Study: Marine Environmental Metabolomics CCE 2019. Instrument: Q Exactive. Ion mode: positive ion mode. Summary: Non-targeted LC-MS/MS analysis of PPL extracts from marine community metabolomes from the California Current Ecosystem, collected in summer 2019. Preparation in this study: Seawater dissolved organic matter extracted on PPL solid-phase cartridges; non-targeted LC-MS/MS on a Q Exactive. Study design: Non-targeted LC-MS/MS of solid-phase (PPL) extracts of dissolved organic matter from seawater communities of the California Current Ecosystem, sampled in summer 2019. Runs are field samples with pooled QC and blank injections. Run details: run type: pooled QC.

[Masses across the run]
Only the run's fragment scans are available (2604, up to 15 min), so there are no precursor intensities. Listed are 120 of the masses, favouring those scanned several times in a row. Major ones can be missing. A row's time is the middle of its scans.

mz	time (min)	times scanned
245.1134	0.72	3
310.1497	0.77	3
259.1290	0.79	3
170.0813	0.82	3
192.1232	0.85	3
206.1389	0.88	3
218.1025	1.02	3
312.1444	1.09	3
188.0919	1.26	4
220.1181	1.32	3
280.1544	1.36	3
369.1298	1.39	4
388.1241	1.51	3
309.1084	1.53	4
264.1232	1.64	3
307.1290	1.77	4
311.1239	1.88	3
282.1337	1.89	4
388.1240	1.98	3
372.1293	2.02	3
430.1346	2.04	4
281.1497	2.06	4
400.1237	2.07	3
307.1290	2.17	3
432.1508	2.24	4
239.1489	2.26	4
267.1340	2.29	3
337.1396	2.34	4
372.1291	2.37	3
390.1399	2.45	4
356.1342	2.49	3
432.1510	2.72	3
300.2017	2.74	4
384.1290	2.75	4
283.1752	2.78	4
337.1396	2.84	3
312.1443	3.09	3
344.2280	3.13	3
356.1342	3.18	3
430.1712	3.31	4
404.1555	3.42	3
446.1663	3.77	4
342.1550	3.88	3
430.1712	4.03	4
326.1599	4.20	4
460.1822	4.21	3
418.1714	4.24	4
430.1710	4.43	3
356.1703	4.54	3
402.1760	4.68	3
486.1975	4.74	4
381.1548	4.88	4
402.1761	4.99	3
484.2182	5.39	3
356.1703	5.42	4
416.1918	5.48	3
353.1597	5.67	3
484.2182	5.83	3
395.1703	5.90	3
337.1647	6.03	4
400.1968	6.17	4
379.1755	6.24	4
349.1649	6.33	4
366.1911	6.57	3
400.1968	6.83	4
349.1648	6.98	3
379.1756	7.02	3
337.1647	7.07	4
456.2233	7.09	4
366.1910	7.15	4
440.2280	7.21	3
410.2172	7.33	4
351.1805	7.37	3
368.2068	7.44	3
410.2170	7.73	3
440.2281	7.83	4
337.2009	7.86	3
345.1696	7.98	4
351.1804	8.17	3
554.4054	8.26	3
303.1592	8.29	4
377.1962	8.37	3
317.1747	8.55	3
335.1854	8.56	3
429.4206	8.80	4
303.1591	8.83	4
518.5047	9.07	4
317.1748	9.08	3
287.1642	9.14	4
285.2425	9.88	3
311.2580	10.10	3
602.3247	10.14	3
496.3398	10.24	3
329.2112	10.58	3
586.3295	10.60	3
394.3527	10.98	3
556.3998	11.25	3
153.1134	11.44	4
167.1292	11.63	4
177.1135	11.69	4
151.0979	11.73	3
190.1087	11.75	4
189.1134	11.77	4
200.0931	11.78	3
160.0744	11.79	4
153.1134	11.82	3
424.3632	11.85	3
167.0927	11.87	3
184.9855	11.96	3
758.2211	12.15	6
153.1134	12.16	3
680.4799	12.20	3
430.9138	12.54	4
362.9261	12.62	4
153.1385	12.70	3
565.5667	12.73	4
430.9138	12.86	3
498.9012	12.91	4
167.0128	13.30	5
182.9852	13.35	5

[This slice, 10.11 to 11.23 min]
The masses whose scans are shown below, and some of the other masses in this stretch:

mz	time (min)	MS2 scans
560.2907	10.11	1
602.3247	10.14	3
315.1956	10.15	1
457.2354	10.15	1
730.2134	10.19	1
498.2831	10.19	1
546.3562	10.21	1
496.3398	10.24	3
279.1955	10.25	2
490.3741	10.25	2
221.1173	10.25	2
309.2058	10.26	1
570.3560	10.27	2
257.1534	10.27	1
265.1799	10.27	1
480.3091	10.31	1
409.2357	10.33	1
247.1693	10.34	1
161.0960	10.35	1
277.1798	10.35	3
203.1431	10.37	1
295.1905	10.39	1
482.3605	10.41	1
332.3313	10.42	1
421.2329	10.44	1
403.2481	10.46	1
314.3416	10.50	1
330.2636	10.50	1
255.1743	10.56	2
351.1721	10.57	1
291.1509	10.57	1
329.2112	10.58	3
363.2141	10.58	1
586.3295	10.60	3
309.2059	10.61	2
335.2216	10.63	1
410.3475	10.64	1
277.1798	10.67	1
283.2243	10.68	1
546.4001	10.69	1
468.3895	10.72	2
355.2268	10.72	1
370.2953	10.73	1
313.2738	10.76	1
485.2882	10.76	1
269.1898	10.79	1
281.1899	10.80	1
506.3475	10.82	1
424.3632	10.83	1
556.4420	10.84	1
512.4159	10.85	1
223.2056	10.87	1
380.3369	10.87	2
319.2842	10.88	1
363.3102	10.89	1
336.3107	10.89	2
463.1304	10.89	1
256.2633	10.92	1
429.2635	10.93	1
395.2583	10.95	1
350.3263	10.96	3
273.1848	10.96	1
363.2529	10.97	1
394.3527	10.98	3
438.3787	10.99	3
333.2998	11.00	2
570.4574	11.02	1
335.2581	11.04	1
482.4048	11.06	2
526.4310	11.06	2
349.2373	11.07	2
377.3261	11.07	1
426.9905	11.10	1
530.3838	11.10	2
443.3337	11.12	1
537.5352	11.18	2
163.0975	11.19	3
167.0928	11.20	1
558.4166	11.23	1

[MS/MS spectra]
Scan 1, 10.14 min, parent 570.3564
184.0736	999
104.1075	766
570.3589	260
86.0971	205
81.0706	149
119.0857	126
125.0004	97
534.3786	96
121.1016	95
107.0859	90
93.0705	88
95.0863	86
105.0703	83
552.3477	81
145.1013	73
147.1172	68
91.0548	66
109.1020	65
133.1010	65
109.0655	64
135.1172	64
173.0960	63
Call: LPC 22:5, C30H52NO7P, [M+H]+; lysophosphatidylcholine by its class-specific fragments.
Assigned peaks:
81.0706 C6H9+
86.0971 C5H12N+
91.0548 C7H7+
93.0705 C7H9+
95.0863 C7H11+
104.1075 C5H14NO+
105.0703 C8H9+
107.0859 C8H11+
109.0655 C7H9O+
109.1020 C8H13+
119.0857 C9H11+
121.1016 C9H13+
125.0004 C2H6O4P+
135.1172 C10H15+
147.1172 C11H15+
173.0960 C12H13O+
184.0736 C5H15NO4P+
552.3477 C30H51NO6P+ (loss of H2O)
570.3589 C30H53NO7P+ (precursor)

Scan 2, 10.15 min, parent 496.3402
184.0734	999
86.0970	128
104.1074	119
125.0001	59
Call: Lipid: LPC 16:0 (C24H50NO7P, [M+H]+). Branching and the place of the chain on the backbone are not determined.
Assigned peaks:
86.0970 C5H12N+
104.1074 C5H14NO+
125.0001 C2H6O4P+
184.0734 C5H15NO4P+

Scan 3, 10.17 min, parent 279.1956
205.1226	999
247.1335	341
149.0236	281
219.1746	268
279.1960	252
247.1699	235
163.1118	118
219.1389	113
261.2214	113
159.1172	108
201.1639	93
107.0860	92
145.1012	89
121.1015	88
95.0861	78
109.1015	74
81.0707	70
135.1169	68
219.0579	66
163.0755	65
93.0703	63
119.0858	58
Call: Composition C17H27O3+; not identified further.
Assigned peaks:
81.0707 C6H9+
93.0703 C7H9+
95.0861 C7H11+
107.0860 C8H11+
109.1015 C8H13+
119.0858 C9H11+
121.1015 C9H13+
135.1169 C10H15+
159.1172 C12H15+
163.0755 C10H11O2+
163.1118 C11H15O+
201.1639 C15H21+ (loss of C2H6O3)
205.1226 C13H17O2+ (loss of C4H10O)
219.1389 C14H19O2+ (loss of C3H8O)
219.1746 C15H23O+ (loss of C2H4O2)
247.1699 C16H23O2+ (loss of CH4O)
279.1960 C17H27O3+ (precursor)

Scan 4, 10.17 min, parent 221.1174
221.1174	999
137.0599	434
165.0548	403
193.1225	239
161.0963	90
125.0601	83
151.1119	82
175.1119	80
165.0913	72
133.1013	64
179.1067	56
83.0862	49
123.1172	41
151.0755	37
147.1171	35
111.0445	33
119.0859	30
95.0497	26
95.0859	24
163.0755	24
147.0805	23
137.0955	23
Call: Composition C13H17O3+; not identified further.
Assigned peaks:
83.0862 C6H11+
95.0497 C6H7O+
95.0859 C7H11+
111.0445 C6H7O2+
119.0859 C9H11+
123.1172 C9H15+ (loss of C4H2O3)
125.0601 C7H9O2+ (loss of C6H8O)
137.0599 C8H9O2+ (loss of C5H8O)
147.0805 C10H11O+ (loss of C3H6O2)
147.1171 C11H15+ (loss of C2H2O3)
151.0755 C9H11O2+ (loss of C4H6O)
151.1119 C10H15O+ (loss of C3H2O2)
161.0963 C11H13O+ (loss of C2H4O2)
163.0755 C10H11O2+ (loss of C3H6O)
165.0548 C9H9O3+ (loss of C4H8)
165.0913 C10H13O2+ (loss of C3H4O)
175.1119 C12H15O+ (loss of CH2O2)
179.1067 C11H15O2+ (loss of C2H2O)
193.1225 C12H17O2+ (loss of CO)
221.1174 C13H17O3+ (precursor)

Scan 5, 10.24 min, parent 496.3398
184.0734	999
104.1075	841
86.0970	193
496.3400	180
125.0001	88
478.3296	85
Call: LPC 16:0, C24H50NO7P, [M+H]+; lysophosphatidylcholine by its class-specific fragments.
Assigned peaks:
86.0970 C5H12N+
104.1075 C5H14NO+
125.0001 C2H6O4P+
184.0734 C5H15NO4P+
496.3400 C24H51NO7P+ (precursor)

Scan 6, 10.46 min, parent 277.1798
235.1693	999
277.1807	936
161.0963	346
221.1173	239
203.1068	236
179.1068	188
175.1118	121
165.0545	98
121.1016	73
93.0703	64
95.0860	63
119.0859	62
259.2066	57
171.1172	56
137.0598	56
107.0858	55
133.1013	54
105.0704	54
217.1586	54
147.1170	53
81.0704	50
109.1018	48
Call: Composition C17H25O3+; not identified further.
Assigned peaks:
81.0704 C6H9+
93.0703 C7H9+
95.0860 C7H11+
105.0704 C8H9+
107.0858 C8H11+
109.1018 C8H13+
119.0859 C9H11+
121.1016 C9H13+
137.0598 C8H9O2+
147.1170 C11H15+
161.0963 C11H13O+
165.0545 C9H9O3+
171.1172 C13H15+
175.1118 C12H15O+
179.1068 C11H15O2+ (loss of C6H10O)
203.1068 C13H15O2+ (loss of C4H10O)
217.1586 C15H21O+ (loss of C2H4O2)
221.1173 C13H17O3+ (loss of C4H8)
235.1693 C15H23O2+ (loss of C2H2O)
277.1807 C17H25O3+ (precursor)

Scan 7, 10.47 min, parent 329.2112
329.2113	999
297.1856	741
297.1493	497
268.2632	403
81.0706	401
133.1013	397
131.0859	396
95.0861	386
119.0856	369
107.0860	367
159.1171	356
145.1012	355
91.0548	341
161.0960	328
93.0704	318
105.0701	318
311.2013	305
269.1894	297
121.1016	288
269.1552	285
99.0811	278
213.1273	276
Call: Composition C21H29O3+; not identified further.
Assigned peaks:
81.0706 C6H9+
91.0548 C7H7+
93.0704 C7H9+
95.0861 C7H11+
99.0811 C6H11O+
105.0701 C8H9+
107.0860 C8H11+
119.0856 C9H11+
121.1016 C9H13+
131.0859 C10H11+
159.1171 C12H15+
161.0960 C11H13O+
213.1273 C15H17O+
269.1552 C18H21O2+ (loss of C3H8O)
297.1856 C20H25O2+ (loss of CH4O)
311.2013 C21H27O2+ (loss of H2O)
329.2113 C21H29O3+ (precursor)

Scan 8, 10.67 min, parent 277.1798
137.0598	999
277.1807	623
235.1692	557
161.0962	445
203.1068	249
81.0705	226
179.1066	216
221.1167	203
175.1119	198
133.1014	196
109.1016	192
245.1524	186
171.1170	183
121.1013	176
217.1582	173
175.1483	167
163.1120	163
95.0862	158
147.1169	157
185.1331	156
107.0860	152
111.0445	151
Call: Composition C17H25O3+; not identified further.
Assigned peaks:
81.0705 C6H9+
95.0862 C7H11+
107.0860 C8H11+
109.1016 C8H13+
111.0445 C6H7O2+
121.1013 C9H13+
137.0598 C8H9O2+
147.1169 C11H15+
161.0962 C11H13O+
163.1120 C11H15O+
171.1170 C13H15+
175.1119 C12H15O+
175.1483 C13H19+
179.1066 C11H15O2+ (loss of C6H10O)
185.1331 C14H17+ (loss of C3H8O3)
203.1068 C13H15O2+ (loss of C4H10O)
277.1807 C17H25O3+ (precursor)

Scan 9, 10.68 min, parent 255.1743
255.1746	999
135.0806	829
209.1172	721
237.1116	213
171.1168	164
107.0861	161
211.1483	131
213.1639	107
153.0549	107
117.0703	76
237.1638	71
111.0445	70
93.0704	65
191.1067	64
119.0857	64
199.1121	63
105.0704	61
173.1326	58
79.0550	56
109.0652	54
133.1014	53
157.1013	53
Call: Composition C18H23O+; not identified further.
Structure candidates for C18H24O2 [M+H-H2O]+, most likely first:
CC(=CC=CC(C)=CC(=O)O)C=C1CCCC(C)=C1C, p=14%
other, p=86%
Assigned peaks:
79.0550 C6H7+
93.0704 C7H9+
105.0704 C8H9+
107.0861 C8H11+
109.0652 C7H9O+
117.0703 C9H9+
119.0857 C9H11+
135.0806 C9H11O+
157.1013 C12H13+ (loss of C6H10O)
171.1168 C13H15+ (loss of C5H8O)
173.1326 C13H17+ (loss of C5H6O)
199.1121 C14H15O+ (loss of C4H8)
211.1483 C16H19+ (loss of C2H4O)
213.1639 C16H21+ (loss of C2H2O)
237.1638 C18H21+ (loss of H2O)
255.1746 C18H23O+ (precursor)

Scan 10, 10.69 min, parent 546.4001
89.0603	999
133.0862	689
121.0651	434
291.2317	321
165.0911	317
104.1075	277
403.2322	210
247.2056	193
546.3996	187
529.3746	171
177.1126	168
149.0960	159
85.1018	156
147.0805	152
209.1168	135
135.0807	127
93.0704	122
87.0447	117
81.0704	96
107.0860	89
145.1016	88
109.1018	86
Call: Composition C29H56NO8+; not identified further.
Assigned peaks:
81.0704 C6H9+
85.1018 C6H13+
87.0447 C4H7O2+
93.0704 C7H9+
107.0860 C8H11+
109.1018 C8H13+
121.0651 C8H9O+
135.0807 C9H11O+
147.0805 C10H11O+
149.0960 C10H13O+
165.0911 C10H13O2+
529.3746 C29H53O8+ (loss of NH3)
546.3996 C29H56NO8+ (precursor)

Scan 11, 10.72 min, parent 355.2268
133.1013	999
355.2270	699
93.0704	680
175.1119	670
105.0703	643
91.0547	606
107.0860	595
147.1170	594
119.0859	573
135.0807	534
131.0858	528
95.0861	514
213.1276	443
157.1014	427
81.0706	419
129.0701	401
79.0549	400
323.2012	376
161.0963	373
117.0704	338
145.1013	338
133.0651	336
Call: Composition C23H31O3+; not identified further.
Assigned peaks:
79.0549 C6H7+
81.0706 C6H9+
91.0547 C7H7+
93.0704 C7H9+
95.0861 C7H11+
105.0703 C8H9+
107.0860 C8H11+
117.0704 C9H9+
119.0859 C9H11+
129.0701 C10H9+
131.0858 C10H11+
133.0651 C9H9O+
135.0807 C9H11O+
147.1170 C11H15+
157.1014 C12H13+
161.0963 C11H13O+
175.1119 C12H15O+
213.1276 C15H17O+
323.2012 C22H27O2+ (loss of CH4O)
355.2270 C23H31O3+ (precursor)

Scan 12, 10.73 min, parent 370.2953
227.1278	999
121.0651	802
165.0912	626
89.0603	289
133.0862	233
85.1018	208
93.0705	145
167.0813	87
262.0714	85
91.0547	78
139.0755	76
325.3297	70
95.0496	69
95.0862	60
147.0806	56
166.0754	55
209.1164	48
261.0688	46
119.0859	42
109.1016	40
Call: Ion C21H40NO4+, likely [M+NH4]+ of C21H36O4; structure open. Class: Phenol ethers.
Structure candidates for C21H36O4 [M+NH4]+, most likely first:
CCCCCCC(C)(C)c1ccc(OCCOCCOCCO)cc1, p=29%
other, p=71%
Assigned peaks:
85.1018 C6H13+
91.0547 C7H7+
93.0705 C7H9+
95.0496 C6H7O+
95.0862 C7H11+
109.1016 C8H13+
119.0859 C9H11+
121.0651 C8H9O+
139.0755 C8H11O2+
147.0806 C10H11O+
165.0912 C10H13O2+
227.1278 C12H19O4+

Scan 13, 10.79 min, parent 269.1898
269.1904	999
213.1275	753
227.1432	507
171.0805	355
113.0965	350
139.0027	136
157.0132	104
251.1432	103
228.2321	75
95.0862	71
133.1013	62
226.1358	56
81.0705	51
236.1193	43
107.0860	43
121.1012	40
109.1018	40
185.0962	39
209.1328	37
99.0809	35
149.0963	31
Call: Composition C19H25O+; not identified further.
Assigned peaks:
81.0705 C6H9+
95.0862 C7H11+
99.0809 C6H11O+
107.0860 C8H11+
109.1018 C8H13+
113.0965 C7H13O+
121.1012 C9H13+
149.0963 C10H13O+
171.0805 C12H11O+ (loss of C7H14)
185.0962 C13H13O+ (loss of C6H12)
209.1328 C16H17+ (loss of C3H8O)
213.1275 C15H17O+ (loss of C4H8)
227.1432 C16H19O+ (loss of C3H6)
269.1904 C19H25O+ (precursor)

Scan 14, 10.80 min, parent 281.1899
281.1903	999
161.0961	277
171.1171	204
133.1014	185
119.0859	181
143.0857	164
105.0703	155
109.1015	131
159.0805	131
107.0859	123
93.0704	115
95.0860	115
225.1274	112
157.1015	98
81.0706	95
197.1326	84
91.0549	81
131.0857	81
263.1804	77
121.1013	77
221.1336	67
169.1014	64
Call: Composition C20H25O+; not identified further.
Assigned peaks:
81.0706 C6H9+
91.0549 C7H7+
93.0704 C7H9+
95.0860 C7H11+
105.0703 C8H9+
107.0859 C8H11+
109.1015 C8H13+
119.0859 C9H11+
121.1013 C9H13+
131.0857 C10H11+
143.0857 C11H11+
157.1015 C12H13+
159.0805 C11H11O+
161.0961 C11H13O+
169.1014 C13H13+
171.1171 C13H15+
197.1326 C15H17+ (loss of C5H8O)
221.1336 C17H17+ (loss of C3H8O)
225.1274 C16H17O+ (loss of C4H8)
263.1804 C20H23+ (loss of H2O)
281.1903 C20H25O+ (precursor)

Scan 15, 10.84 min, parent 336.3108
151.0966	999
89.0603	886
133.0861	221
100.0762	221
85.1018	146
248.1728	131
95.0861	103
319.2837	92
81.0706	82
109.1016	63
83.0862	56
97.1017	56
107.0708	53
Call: Composition C18H42NO4+; not identified further.
Assigned peaks:
81.0706 C6H9+
83.0862 C6H11+
85.1018 C6H13+
95.0861 C7H11+
97.1017 C7H13+
107.0708 C4H11O3+
109.1016 C8H13+
151.0966 C6H15O4+

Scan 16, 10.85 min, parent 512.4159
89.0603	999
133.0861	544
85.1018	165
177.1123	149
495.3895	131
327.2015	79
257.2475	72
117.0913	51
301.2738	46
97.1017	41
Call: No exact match. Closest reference: Polidocanol, CCCCCCCCCCCCOCCOCCOCCOCCOCCOCCOCCOCCOCCO ([M+NH4]+ 600.4681), shifted by -88.0524 (-C4H8O2). So [M+NH4]+ of C26H54O8. The link is tentative.
Assigned peaks:
85.1018 C6H13+
89.0603 C4H9O2+
97.1017 C7H13+
117.0913 C6H13O2+
177.1123 C8H17O4+

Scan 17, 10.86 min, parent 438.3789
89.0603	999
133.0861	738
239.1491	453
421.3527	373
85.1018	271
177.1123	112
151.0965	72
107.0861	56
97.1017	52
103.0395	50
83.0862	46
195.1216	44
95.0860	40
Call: Ion C23H52NO6+, likely [M+NH4]+ of C23H48O6; structure open. Class: Organooxygen compounds.
Assigned peaks:
83.0862 C6H11+
85.1018 C6H13+
95.0860 C7H11+
97.1017 C7H13+
103.0395 C4H7O3+
107.0861 C8H11+
151.0965 C6H15O4+
239.1491 C10H23O6+

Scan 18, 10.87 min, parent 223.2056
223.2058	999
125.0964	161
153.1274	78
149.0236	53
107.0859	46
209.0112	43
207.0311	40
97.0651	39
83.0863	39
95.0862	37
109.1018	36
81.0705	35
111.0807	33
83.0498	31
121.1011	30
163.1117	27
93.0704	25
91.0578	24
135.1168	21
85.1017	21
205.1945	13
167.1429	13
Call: Ion C15H27O+, likely [M+H]+ of C15H26O; structure open.
Structure candidates for C15H26O [M+H]+, most likely first:
3-heptyl-5,5-dimethylcyclohex-2-en-1-one, CCCCCCCC1=CC(=O)CC(C)(C)C1, p=43%
other, p=57%
Assigned peaks:
81.0705 C6H9+
83.0498 C5H7O+
83.0863 C6H11+
85.1017 C6H13+
93.0704 C7H9+
95.0862 C7H11+
97.0651 C6H9O+
107.0859 C8H11+
109.1018 C8H13+
111.0807 C7H11O+
121.1011 C9H13+
125.0964 C8H13O+ (loss of C7H14)
135.1168 C10H15+ (loss of C5H12O)
153.1274 C10H17O+ (loss of C5H10)
167.1429 C11H19O+ (loss of C4H8)
223.2058 C15H27O+ (precursor)

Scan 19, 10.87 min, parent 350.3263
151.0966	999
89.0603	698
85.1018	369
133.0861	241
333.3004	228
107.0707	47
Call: [M+NH4]+ of C19H40O4; a weak lead is 2-[2-(2-tridecoxyethoxy)ethoxy]ethanol, CCCCCCCCCCCCCOCCOCCOCCO or something close to it. Class: Organooxygen compounds.
Assigned peaks:
85.1018 C6H13+
107.0707 C4H11O3+
151.0966 C6H15O4+
333.3004 C19H41O4+ (loss of NH3)

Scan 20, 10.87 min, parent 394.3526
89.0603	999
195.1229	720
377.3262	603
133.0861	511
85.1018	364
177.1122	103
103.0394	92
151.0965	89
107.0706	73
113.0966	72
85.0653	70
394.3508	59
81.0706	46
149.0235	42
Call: Ion C21H48NO5+, likely [M+NH4]+ of C21H44O5; structure open.
Structure candidates for C21H44O5 [M+NH4]+, most likely first:
2-[2-[2-(2-tridecoxyethoxy)ethoxy]ethoxy]ethanol, CCCCCCCCCCCCCOCCOCCOCCOCCO, p=13%
2-[2-[2-(2-tridecan-7-yloxyethoxy)ethoxy]ethoxy]ethanol, CCCCCCC(CCCCCC)OCCOCCOCCOCCO, p=6%
CCCCCCCCCCCC(C)OCCOCCOCCOCCO (in silico), p=4%
other, p=77%
Assigned peaks:
81.0706 C6H9+
85.0653 C5H9O+
85.1018 C6H13+
103.0394 C4H7O3+
107.0706 C4H11O3+
113.0966 C7H13O+
151.0965 C6H15O4+
195.1229 C8H19O5+
394.3508 C21H48NO5+ (precursor)

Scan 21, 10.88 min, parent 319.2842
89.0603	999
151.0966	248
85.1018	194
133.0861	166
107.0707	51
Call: Formula C18H38O4, ion [M+H]+. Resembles Triethylene Glycol Monododecyl Ether (CCCCCCCCCCCCOCCOCCOCCO) but not peak for peak; possibly an isomer. Chain isomers are possible.
Assigned peaks:
85.1018 C6H13+
107.0707 C4H11O3+
151.0966 C6H15O4+

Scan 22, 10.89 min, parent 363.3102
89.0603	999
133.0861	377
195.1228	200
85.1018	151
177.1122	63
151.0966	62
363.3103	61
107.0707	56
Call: Composition C20H43O5+; not identified further. Class: Organooxygen compounds.
Assigned peaks:
85.1018 C6H13+
107.0707 C4H11O3+
151.0966 C6H15O4+
195.1228 C8H19O5+
363.3103 C20H43O5+ (precursor)

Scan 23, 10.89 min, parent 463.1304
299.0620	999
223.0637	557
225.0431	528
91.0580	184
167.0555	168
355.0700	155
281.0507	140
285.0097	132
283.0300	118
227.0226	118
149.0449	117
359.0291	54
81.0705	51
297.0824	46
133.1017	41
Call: C23H25F3N2O5S, [M+H-2H2O]+, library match (level 2). SMILES CC1CN(c2ccc(OC(F)(F)F)cc2)CC(C)N1S(=O)(=O)c1cccc2c1CC(C(=O)O)C2 Isomers are not excluded.
Assigned peaks:
91.0580 C4H11S+
281.0507 C16H11NO2S+•
283.0300 C15H9NO3S+•
299.0620 C16H13NO3S+•
355.0700 C19H10F3N2O2+

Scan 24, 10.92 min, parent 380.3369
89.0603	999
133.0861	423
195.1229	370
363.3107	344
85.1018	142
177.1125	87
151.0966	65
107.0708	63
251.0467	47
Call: Likely 3,6,9,12-Tetraoxatetracosan-1-ol, CCCCCCCCCCCCOCCOCCOCCOCCO or a close isomer (C20H42O5, [M+NH4]+). Class: Organooxygen compounds.
Assigned peaks:
85.1018 C6H13+
107.0708 C4H11O3+
151.0966 C6H15O4+
195.1229 C8H19O5+

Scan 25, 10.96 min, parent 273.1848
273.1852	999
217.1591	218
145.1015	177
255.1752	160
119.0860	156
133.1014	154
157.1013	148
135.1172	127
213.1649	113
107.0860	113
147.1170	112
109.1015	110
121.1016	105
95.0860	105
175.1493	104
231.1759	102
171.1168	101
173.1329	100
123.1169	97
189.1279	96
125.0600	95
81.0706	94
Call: Composition C18H25O2+; not identified further. Possibly formed in the source.
Assigned peaks:
81.0706 C6H9+
95.0860 C7H11+
107.0860 C8H11+
109.1015 C8H13+
119.0860 C9H11+
121.1016 C9H13+
123.1169 C9H15+
125.0600 C7H9O2+
135.1172 C10H15+
147.1170 C11H15+
157.1013 C12H13+
171.1168 C13H15+
173.1329 C13H17+
175.1493 C13H19+ (loss of C5H6O2)
189.1279 C13H17O+ (loss of C5H8O)
213.1649 C16H21+ (loss of C2H4O2)
217.1591 C15H21O+ (loss of C3H4O)
231.1759 C16H23O+ (loss of C2H2O)
255.1752 C18H23O+ (loss of H2O)
273.1852 C18H25O2+ (precursor)

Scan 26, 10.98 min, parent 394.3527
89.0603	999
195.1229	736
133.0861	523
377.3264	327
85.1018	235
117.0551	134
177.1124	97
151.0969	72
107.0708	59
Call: Ion C21H48NO5+, likely [M+NH4]+ of C21H44O5; structure open. Class: Organooxygen compounds.
Structure candidates for C21H44O5 [M+NH4]+, most likely first:
2-[2-[2-(2-tridecoxyethoxy)ethoxy]ethoxy]ethanol, CCCCCCCCCCCCCOCCOCCOCCOCCO, p=13%
2-[2-[2-(2-tridecan-7-yloxyethoxy)ethoxy]ethoxy]ethanol, CCCCCCC(CCCCCC)OCCOCCOCCOCCO, p=6%
CCCCCCCCCCCC(C)OCCOCCOCCOCCO (in silico), p=4%
other, p=77%
Assigned peaks:
85.1018 C6H13+
107.0708 C4H11O3+
117.0551 C5H9O3+
151.0969 C6H15O4+
195.1229 C8H19O5+

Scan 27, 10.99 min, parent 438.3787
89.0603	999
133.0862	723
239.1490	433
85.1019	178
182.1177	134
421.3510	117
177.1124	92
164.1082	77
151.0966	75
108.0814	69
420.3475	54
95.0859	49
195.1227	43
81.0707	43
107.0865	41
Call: Ion C23H52NO6+, likely [M+NH4]+ of C23H48O6; structure open.
Assigned peaks:
81.0707 C6H9+
85.1019 C6H13+
95.0859 C7H11+
107.0865 C8H11+
151.0966 C6H15O4+
164.1082 C10H14NO+
182.1177 C10H16NO2+
195.1227 C8H19O5+
239.1490 C10H23O6+

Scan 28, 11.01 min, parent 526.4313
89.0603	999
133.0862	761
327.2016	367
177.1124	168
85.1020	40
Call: Ion C27H60NO8+, likely [M+NH4]+ of C27H56O8; structure open. Class: Organooxygen compounds.
Structure candidates for C27H56O8 [M+NH4]+, most likely first:
CCCCCCCCCCCCCOCCOCCOCCOCCOCCOCCOCCO, p=19%
CCCCCCCCCCCC(C)OCCOCCOCCOCCOCCOCCOCCO (in silico), p=10%
other, p=71%
Assigned peaks:
85.1020 C6H13+

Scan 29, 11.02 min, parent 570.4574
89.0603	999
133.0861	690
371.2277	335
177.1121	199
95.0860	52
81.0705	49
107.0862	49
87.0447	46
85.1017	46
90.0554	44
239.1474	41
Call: Ion C29H64NO9+, likely [M+NH4]+ of C29H60O9; structure open. Class: Organooxygen compounds.
Structure candidates for C29H60O9 [M+NH4]+, most likely first:
CCCCCCCCCCCC(C)OCCOCCOCCOCCOCCOCCOCCOCCO, p=26%
CCCCCCCCCCCCCOCCOCCOCCOCCOCCOCCOCCOCCO, p=14%
CCCCCCCCCCC(CC)OCCOCCOCCOCCOCCOCCOCCOCCO (in silico), p=4%
CCCCCCC(CCCCCC)OCCOCCOCCOCCOCCOCCOCCOCCO (in silico), p=3%
other, p=53%
Assigned peaks:
81.0705 C6H9+
85.1017 C6H13+
87.0447 C4H7O2+
89.0603 C4H9O2+
95.0860 C7H11+
107.0862 C8H11+
177.1121 C8H17O4+

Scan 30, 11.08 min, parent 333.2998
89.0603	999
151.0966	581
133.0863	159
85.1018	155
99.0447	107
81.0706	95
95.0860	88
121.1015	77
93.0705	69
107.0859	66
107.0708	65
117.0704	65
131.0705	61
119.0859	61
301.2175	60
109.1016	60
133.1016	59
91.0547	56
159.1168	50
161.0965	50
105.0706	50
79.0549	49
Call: This mass peaks at the same time as that of scan 19, and together they fit one molecule, C19H40O4, as [M+NH4]+ there and [M+H]+ here. So this ion is probably C19H41O4+.
Structure candidates for C19H40O4 [M+H]+, most likely first:
2-[2-(2-tridecoxyethoxy)ethoxy]ethanol, CCCCCCCCCCCCCOCCOCCOCCO, p=51%
other, p=49%
Assigned peaks:
79.0549 C6H7+
81.0706 C6H9+
85.1018 C6H13+
91.0547 C7H7+
93.0705 C7H9+
95.0860 C7H11+
99.0447 C5H7O2+
105.0706 C8H9+
107.0708 C4H11O3+
107.0859 C8H11+
109.1016 C8H13+
119.0859 C9H11+
121.1015 C9H13+
131.0705 C6H11O3+
151.0966 C6H15O4+

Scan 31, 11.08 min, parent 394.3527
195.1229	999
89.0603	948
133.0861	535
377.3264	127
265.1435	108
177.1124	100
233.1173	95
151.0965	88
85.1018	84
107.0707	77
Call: Ion C21H48NO5+, likely [M+NH4]+ of C21H44O5; structure open. Class: Organooxygen compounds.
Structure candidates for C21H44O5 [M+NH4]+, most likely first:
2-[2-[2-(2-tridecoxyethoxy)ethoxy]ethoxy]ethanol, CCCCCCCCCCCCCOCCOCCOCCOCCO, p=13%
2-[2-[2-(2-tridecan-7-yloxyethoxy)ethoxy]ethoxy]ethanol, CCCCCCC(CCCCCC)OCCOCCOCCOCCO, p=6%
CCCCCCCCCCCC(C)OCCOCCOCCOCCO (in silico), p=4%
other, p=77%
Assigned peaks:
85.1018 C6H13+
107.0707 C4H11O3+
151.0965 C6H15O4+
195.1229 C8H19O5+

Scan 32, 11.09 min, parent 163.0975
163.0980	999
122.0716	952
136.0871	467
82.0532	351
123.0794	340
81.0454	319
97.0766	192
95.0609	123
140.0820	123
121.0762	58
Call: Composition C8H11N4+; not identified further.
Assigned peaks:
81.0454 C4H5N2+ (loss of C4H6N2)
95.0609 C5H7N2+ (loss of C3H4N2)
97.0766 C5H9N2+ (loss of C3H2N2)
121.0762 C7H9N2+ (loss of CH2N2)
122.0716 C6H8N3+ (loss of C2H3N)
123.0794 C6H9N3+•
136.0871 C7H10N3+ (loss of HCN)
163.0980 C8H11N4+ (precursor)

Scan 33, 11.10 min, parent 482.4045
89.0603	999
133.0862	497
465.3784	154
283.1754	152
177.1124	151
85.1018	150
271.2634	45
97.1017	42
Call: Ion C25H56NO7+, likely [M+NH4]+ of C25H52O7; structure open. Class: Organooxygen compounds.
Assigned peaks:
85.1018 C6H13+
97.1017 C7H13+
283.1754 C12H27O7+

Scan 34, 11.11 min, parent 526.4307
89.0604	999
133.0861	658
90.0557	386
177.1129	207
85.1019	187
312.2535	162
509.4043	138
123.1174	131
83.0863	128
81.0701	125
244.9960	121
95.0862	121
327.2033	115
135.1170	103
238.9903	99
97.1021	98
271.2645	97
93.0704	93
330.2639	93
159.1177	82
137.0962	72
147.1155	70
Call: Composition C27H60NO8+; not identified further. Class: Organooxygen compounds.
Assigned peaks:
81.0701 C6H9+
83.0863 C6H11+
85.1019 C6H13+
93.0704 C7H9+
95.0862 C7H11+
97.1021 C7H13+
123.1174 C9H15+
135.1170 C10H15+
137.0962 C9H13O+
159.1177 C12H15+
271.2645 C17H35O2+
327.2033 C14H31O8+

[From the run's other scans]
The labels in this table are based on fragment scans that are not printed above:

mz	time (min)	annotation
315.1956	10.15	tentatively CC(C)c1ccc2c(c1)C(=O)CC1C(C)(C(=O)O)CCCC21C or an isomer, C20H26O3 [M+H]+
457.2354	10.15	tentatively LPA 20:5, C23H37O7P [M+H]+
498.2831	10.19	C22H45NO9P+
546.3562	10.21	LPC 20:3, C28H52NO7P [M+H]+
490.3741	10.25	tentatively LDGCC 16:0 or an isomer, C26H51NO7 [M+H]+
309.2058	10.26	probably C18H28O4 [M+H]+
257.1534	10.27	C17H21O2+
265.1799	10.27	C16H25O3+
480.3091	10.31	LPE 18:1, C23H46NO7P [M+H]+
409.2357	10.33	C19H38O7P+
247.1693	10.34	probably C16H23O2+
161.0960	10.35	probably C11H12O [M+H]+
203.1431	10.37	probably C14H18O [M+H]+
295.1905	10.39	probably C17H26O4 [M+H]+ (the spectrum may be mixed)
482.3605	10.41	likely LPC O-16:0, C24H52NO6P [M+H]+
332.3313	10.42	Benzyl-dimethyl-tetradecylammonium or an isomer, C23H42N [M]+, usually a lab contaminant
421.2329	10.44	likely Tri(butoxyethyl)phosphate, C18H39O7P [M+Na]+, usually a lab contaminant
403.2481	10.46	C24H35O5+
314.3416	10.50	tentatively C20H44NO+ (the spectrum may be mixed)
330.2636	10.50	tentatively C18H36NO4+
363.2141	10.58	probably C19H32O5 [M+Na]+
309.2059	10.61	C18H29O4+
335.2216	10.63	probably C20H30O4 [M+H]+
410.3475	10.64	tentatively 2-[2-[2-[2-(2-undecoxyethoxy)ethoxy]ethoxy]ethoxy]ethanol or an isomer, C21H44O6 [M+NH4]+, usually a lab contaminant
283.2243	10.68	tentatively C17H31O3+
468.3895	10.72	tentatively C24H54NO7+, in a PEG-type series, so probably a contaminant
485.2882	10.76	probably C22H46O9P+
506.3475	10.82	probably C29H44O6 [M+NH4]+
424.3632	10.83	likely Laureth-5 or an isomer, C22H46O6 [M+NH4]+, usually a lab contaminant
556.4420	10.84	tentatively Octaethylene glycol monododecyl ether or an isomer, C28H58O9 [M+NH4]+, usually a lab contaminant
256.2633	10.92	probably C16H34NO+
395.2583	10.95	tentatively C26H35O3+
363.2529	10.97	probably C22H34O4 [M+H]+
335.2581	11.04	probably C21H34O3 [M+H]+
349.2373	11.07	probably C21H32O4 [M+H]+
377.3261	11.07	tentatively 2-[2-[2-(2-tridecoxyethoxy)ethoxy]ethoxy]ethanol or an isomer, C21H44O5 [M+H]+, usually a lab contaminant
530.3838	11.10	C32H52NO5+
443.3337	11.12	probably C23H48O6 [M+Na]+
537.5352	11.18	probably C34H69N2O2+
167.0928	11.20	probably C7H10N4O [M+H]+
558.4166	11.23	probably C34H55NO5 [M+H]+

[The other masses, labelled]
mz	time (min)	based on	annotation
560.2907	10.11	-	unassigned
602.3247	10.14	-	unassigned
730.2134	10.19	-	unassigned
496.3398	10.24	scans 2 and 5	LPC 16:0, C24H50NO7P [M+H]+
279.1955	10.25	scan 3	C17H27O3+
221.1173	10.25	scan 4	C13H17O3+
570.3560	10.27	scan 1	LPC 22:5, C30H52NO7P [M+H]+
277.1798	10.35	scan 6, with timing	probably [M+H-H2O]+ of the molecule that gives 295.1905 (C17H26O4)
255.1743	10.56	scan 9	C18H23O+
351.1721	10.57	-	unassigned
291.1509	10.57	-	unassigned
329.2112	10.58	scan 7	C21H29O3+
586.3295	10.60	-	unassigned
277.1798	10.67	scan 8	C17H25O3+
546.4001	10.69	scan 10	C29H56NO8+, in a PEG-type series, so probably a contaminant
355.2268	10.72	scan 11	C23H31O3+
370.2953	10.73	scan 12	probably C21H36O4 [M+NH4]+, in a PEG-type series, so probably a contaminant
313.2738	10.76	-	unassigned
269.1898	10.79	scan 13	C19H25O+
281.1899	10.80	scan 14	C20H25O+
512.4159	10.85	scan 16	probably C26H54O8 [M+NH4]+, in a PEG-type series, so probably a contaminant
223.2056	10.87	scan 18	probably C15H26O [M+H]+
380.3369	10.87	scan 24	likely 3,6,9,12-Tetraoxatetracosan-1-ol or an isomer, C20H42O5 [M+NH4]+, usually a lab contaminant
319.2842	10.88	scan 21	tentatively Triethylene Glycol Monododecyl Ether or an isomer, C18H38O4 [M+H]+, usually a lab contaminant
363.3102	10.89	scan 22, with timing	probably [M+H]+ of the molecule that gives 380.3369 (likely 3,6,9,12-Tetraoxatetracosan-1-ol or an isomer), usually a lab contaminant
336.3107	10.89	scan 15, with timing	probably [M+NH4]+ of the molecule that gives 319.2842 (tentatively Triethylene Glycol Monododecyl Ether or an isomer), usually a lab contaminant
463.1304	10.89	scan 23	putatively CC1CN(c2ccc(OC(F)(F)F)cc2)CC(C)N1S(=O)(=O)c1cccc2c1CC(C(=O)O)C2, C23H25F3N2O5S [M+H-2H2O]+
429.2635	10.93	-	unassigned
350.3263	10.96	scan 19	tentatively 2-[2-(2-tridecoxyethoxy)ethoxy]ethanol or an isomer, C19H40O4 [M+NH4]+, usually a lab contaminant
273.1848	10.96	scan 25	C18H25O2+
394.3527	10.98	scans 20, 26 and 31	probably C21H44O5 [M+NH4]+, in a PEG-type series, so probably a contaminant
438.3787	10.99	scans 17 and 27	probably C23H48O6 [M+NH4]+, in a PEG-type series, so probably a contaminant
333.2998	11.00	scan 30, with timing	probably [M+H]+ of the molecule that gives 350.3263 (tentatively 2-[2-(2-tridecoxyethoxy)ethoxy]ethanol or an isomer), usually a lab contaminant
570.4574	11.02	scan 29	probably C29H60O9 [M+NH4]+, in a PEG-type series, so probably a contaminant
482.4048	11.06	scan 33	probably C25H52O7 [M+NH4]+, in a PEG-type series, so probably a contaminant
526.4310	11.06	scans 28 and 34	probably C27H56O8 [M+NH4]+, in a PEG-type series, so probably a contaminant
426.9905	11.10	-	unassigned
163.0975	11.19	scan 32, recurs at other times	C8H11N4+ (perhaps background, or a peak's tail)

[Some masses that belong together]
- At 10.39 min, 2 masses probably come from one molecule, C17H26O4: 295.1905 [M+H]+ and 277.1798 [M+H-H2O]+.
- At 10.87 min, 2 masses probably come from one molecule, likely 3,6,9,12-Tetraoxatetracosan-1-ol or an isomer (C20H42O5), usually a lab contaminant: 380.3369 [M+NH4]+ and 363.3102 [M+H]+.
- At 10.88 min, 2 masses probably come from one molecule, tentatively Triethylene Glycol Monododecyl Ether or an isomer (C18H38O4), usually a lab contaminant: 319.2842 [M+H]+ and 336.3107 [M+NH4]+.
- At 10.96 min, 2 masses probably come from one molecule, tentatively 2-[2-(2-tridecoxyethoxy)ethoxy]ethanol or an isomer (C19H40O4), usually a lab contaminant: 350.3263 [M+NH4]+ and 333.2998 [M+H]+.